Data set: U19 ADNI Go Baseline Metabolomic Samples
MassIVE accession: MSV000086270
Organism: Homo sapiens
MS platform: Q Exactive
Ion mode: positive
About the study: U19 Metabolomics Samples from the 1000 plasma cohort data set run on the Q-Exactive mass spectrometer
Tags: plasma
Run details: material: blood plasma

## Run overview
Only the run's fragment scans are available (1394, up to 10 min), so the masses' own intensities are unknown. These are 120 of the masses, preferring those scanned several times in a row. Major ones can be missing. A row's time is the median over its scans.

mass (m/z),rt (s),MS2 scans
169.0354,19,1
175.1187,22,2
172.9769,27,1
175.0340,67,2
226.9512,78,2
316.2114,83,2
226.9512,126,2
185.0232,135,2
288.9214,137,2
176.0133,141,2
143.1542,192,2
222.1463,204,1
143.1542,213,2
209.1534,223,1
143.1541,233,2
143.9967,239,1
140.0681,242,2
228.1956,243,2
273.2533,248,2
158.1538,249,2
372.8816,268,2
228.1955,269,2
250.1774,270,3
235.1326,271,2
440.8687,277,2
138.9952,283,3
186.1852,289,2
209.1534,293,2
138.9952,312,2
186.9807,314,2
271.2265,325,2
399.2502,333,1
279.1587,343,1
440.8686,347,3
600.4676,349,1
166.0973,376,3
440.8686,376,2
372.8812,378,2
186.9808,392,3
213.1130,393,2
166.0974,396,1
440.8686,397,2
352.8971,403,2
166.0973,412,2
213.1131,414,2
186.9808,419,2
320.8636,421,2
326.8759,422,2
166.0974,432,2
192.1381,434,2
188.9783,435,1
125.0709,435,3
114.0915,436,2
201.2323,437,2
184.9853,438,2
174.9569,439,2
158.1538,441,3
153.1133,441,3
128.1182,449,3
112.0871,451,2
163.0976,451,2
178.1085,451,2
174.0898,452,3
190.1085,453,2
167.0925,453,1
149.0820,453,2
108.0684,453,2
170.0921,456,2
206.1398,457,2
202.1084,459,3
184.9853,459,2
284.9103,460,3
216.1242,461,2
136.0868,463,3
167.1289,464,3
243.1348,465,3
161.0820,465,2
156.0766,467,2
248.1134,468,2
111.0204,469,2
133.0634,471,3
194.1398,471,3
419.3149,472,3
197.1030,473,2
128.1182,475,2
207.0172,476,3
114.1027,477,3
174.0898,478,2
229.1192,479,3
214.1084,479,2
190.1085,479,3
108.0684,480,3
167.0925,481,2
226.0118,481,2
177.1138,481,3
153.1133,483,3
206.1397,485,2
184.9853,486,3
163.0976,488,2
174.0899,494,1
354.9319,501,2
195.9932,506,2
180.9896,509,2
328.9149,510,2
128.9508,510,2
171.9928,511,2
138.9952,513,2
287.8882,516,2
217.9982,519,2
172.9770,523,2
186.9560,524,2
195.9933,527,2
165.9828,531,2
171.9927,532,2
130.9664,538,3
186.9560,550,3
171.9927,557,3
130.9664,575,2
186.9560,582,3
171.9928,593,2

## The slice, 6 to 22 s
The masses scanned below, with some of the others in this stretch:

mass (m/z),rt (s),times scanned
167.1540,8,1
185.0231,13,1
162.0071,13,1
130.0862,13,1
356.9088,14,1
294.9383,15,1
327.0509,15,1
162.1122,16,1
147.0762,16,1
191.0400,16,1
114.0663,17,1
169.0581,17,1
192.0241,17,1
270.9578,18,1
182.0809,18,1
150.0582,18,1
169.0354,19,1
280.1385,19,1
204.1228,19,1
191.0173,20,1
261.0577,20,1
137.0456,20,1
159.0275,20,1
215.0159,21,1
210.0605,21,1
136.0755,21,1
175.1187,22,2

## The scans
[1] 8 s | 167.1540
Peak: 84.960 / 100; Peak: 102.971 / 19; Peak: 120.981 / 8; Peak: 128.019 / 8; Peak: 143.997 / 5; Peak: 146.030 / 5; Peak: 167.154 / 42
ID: Ion formula probably C10H19N2+. The call may need more than this one scan. Much of the strong signal is not assigned to this ion.

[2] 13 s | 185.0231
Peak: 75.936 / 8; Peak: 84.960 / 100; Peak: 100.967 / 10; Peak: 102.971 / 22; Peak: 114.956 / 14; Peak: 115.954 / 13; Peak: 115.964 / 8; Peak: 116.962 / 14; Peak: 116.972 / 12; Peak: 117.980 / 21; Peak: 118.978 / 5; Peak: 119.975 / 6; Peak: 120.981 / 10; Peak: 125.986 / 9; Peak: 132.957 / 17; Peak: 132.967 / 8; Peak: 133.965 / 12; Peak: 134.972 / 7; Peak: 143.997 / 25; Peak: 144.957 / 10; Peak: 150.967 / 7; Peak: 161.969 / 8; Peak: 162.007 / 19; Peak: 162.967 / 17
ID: Reads as inorganic or metal-containing ion.

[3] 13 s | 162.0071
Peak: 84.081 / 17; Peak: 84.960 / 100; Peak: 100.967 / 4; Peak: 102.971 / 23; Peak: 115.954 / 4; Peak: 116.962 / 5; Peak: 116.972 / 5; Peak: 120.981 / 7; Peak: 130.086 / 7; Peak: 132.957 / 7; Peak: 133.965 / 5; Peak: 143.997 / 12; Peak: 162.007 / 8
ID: Reads as inorganic or metal-containing ion.

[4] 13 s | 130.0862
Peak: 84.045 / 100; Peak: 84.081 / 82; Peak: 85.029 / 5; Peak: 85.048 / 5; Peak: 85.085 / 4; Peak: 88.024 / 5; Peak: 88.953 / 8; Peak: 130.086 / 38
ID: Tentatively Pipecolic acid, O=C(O)C1CCCCN1 (C6H11NO2, [M+H]+). Class: Carboxylic acids and derivatives.
Candidates for C6H11NO2 [M+H]+, with the chance of each:
- Pipecolic acid, O=C(O)C1CCCCN1 (0.68)
- none of these (0.32)
Peak assignments:
- m/z 84.045 C4H6NO+ loss of C2H6O
- m/z 84.081 C5H10N+ loss of CH2O2
- m/z 85.029 C4H5O2+ loss of C2H7N
- m/z 130.086 precursor

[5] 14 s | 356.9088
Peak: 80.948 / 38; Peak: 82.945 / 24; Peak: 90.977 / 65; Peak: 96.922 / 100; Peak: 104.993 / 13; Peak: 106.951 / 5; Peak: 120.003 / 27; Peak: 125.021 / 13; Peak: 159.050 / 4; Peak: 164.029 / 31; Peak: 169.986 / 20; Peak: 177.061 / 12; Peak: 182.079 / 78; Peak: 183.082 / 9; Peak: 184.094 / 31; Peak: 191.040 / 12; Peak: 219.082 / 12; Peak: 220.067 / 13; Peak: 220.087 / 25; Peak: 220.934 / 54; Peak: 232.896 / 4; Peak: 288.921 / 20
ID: Reads as inorganic or metal-containing ion. A better scan would help confirm this.

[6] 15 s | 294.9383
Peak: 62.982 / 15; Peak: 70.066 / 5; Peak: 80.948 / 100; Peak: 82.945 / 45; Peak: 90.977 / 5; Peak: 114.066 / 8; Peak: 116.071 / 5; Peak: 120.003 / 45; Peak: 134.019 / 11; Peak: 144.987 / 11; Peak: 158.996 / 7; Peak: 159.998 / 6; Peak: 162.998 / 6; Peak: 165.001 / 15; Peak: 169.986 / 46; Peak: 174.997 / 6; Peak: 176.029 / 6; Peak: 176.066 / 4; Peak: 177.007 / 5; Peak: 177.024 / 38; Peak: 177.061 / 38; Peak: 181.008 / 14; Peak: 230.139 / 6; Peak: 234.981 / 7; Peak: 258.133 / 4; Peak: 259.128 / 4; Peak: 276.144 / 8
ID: Reads as salt cluster ion. A better scan would help confirm this.

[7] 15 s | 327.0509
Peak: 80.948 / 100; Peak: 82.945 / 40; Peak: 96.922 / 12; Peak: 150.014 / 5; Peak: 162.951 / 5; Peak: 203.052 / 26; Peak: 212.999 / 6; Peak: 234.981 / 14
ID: Reads as inorganic or metal-containing ion.

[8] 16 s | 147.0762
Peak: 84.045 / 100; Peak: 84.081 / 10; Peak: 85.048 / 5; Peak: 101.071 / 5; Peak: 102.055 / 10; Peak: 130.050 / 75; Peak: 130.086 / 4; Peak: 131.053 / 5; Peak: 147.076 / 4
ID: [M+H]+, C5H10N2O3, N=C(O)CCC(N)C(=O)O, Glutamine [level 2]. Compound class: Organic acids and derivatives > Carboxylic acids and derivatives.
Peak assignments:
- m/z 84.045 C4H6NO+ loss of CH5NO2
- m/z 101.071 C4H9N2O+ loss of CH2O2
- m/z 102.055 C4H8NO2+ loss of CH3NO
- m/z 130.050 C5H8NO3+ loss of NH3
- m/z 147.076 precursor

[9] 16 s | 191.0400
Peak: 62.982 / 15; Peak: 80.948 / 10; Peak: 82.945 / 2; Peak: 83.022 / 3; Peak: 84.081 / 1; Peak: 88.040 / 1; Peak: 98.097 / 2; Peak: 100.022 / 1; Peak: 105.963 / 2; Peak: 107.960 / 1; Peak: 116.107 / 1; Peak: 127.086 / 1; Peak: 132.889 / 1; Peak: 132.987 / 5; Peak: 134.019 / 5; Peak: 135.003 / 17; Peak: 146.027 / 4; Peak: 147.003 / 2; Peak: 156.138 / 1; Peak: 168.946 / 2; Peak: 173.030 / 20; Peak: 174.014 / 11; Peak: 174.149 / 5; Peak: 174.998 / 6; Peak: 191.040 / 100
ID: Elutes with scan 8, and together they fit one molecule, C5H10N2O3, as [M+H]+ there and [M+2Na-H]+ here. From this scan alone: Precursor loses NH3 to 174.014, H2O to 173.030. No formula scored well. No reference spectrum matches.

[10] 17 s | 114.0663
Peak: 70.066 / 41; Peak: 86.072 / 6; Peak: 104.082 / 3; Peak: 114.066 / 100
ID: The ion is C4H8N3O+.

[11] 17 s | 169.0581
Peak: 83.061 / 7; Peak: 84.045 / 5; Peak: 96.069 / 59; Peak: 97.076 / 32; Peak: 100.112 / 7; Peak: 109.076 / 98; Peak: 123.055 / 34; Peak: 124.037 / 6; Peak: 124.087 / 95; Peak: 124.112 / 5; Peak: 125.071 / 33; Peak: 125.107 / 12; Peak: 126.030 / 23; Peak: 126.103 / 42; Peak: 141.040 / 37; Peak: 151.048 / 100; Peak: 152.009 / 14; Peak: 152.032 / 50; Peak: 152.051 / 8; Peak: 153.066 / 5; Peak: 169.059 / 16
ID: Elutes with scan 8, and the two masses fit one molecule, C5H10N2O3, as [M+H]+ there and [M+Na]+ here. [M+Na]+ of C5H10N2O3: Glutamine, NC(=O)CCC(N)C(=O)O.

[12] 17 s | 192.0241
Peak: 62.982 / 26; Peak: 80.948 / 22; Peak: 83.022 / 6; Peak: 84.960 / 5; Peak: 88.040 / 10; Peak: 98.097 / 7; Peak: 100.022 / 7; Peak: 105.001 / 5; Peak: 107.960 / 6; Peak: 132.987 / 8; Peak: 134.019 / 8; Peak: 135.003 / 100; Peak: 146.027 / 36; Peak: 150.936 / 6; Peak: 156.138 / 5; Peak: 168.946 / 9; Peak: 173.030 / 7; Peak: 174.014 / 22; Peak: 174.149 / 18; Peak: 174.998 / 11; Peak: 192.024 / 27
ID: Precursor loses NH3 to 174.998, H2O to 174.014, C5H7NO3 to 62.982. Ranked ion formulas (unconfirmed): C6H11NO2PS+, score 0.09. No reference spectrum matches.

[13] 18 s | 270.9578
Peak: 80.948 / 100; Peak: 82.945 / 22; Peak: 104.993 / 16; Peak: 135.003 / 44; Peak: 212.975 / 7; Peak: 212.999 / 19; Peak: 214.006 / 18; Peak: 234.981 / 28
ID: Reads as inorganic or metal-containing ion. A better scan would help confirm this.

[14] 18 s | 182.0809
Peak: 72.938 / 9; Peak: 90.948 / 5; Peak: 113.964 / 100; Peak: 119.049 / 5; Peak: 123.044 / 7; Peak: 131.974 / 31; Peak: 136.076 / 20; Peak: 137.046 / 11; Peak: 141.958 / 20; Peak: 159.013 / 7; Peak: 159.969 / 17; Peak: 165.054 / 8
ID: The ion is C9H12NO3+. Much of the strong signal is not assigned to this ion.

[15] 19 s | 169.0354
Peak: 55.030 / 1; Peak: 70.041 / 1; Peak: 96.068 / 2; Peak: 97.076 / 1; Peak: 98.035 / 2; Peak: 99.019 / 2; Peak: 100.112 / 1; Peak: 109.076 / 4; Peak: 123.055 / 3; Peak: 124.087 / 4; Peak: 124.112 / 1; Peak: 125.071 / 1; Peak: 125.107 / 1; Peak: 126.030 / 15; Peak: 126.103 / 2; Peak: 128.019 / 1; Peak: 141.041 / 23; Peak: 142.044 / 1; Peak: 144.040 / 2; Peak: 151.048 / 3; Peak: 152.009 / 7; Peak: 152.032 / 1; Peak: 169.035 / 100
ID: [M+H]+ of C5H4N4O3, probably Uric acid, O=c1[nH]c(=O)c2[nH]c(O)nc2[nH]1. Class: Imidazopyrimidines.
Candidates for C5H4N4O3 [M+H]+, with the chance of each:
- Uric acid, O=c1[nH]c(=O)c2[nH]c(O)nc2[nH]1 (0.85)
- 2,4-dihydro-1H-pyrazolo[4,3-d]pyrimidine-3,5,7-trione, O=c1[nH]c(=O)c2[nH][nH]c(=O)c2[nH]1 (0.04)
- none of these (0.11)
Peak assignments:
- m/z 55.030 C2H3N2+
- m/z 98.035 C3H4N3O+ loss of C2HNO2
- m/z 99.019 C3H3N2O2+ loss of C2H2N2O
- m/z 126.030 C4H4N3O2+ loss of HNCO
- m/z 141.041 C4H5N4O2+ loss of CO
- m/z 169.035 precursor

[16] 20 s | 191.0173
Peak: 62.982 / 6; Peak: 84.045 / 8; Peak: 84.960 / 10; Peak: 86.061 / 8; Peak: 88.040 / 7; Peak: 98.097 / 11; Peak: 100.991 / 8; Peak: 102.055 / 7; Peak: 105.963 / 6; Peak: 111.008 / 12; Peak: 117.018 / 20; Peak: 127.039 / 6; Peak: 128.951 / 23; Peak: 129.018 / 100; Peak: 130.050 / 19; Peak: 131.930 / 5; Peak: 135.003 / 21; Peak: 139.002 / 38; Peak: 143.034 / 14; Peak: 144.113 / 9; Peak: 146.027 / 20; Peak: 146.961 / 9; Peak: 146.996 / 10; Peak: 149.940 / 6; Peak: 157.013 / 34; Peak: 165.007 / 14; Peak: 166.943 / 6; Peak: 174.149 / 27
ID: Appears at about the same time as scan 15, and together they fit one molecule, C5H4N4O3, as [M+H]+ there and [M+Na]+ here. From this scan alone: Reads as inorganic or metal-containing ion. A better scan would help confirm this.

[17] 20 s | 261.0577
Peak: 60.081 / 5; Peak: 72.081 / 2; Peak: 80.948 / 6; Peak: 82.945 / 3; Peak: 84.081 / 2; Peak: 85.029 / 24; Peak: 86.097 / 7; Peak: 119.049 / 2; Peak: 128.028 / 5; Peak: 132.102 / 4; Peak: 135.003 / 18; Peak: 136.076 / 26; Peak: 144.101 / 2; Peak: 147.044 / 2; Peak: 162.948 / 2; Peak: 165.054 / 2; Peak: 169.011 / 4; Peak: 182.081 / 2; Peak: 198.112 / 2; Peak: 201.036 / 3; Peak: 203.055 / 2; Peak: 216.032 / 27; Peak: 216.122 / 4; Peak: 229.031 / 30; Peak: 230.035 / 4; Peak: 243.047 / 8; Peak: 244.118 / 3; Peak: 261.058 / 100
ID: Precursor loses H2O to 243.047, CH4O to 229.031. Fragments with one fitting formula: 85.029 C4H5O2+. No formula scored well. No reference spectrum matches.

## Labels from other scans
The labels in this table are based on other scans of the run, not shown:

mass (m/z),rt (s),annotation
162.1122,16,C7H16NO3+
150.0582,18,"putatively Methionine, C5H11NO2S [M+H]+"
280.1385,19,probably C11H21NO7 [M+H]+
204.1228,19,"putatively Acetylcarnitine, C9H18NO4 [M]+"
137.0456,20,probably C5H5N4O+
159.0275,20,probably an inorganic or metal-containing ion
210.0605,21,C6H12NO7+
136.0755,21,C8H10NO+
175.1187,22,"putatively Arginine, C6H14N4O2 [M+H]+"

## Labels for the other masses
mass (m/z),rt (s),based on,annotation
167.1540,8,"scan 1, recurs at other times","tentatively C10H19N2+ (the spectrum may be mixed) (perhaps background, or a peak's tail)"
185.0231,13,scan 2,probably an inorganic or metal-containing ion
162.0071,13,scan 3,probably an inorganic or metal-containing ion
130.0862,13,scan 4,"tentatively Pipecolic acid, C6H11NO2 [M+H]+"
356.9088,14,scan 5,probably an inorganic or metal-containing ion
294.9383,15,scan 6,probably a salt cluster ion
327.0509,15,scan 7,probably an inorganic or metal-containing ion
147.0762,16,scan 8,"putatively Glutamine, C5H10N2O3 [M+H]+"
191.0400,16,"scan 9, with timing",probably [M+2Na-H]+ of the molecule that gives 147.0762 (putatively Glutamine)
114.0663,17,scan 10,probably C4H8N3O+
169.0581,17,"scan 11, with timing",probably [M+Na]+ of the molecule that gives 147.0762 (putatively Glutamine)
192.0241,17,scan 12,unlabelled
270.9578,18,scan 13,probably an inorganic or metal-containing ion
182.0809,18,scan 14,probably C9H12NO3+ (the spectrum may be mixed)
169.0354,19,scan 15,"likely Uric acid, C5H4N4O3 [M+H]+"
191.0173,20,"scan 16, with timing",probably [M+Na]+ of the molecule that gives 169.0354 (likely Uric acid)
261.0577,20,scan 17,unlabelled
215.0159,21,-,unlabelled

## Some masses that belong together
- At 16 s, 3 masses probably come from one molecule, putatively Glutamine (C5H10N2O3): 147.0762 [M+H]+, 169.0581 [M+Na]+ and 191.0400 [M+2Na-H]+.
- At 19 s, 2 masses probably come from one molecule, likely Uric acid (C5H4N4O3): 169.0354 [M+H]+ and 191.0173 [M+Na]+.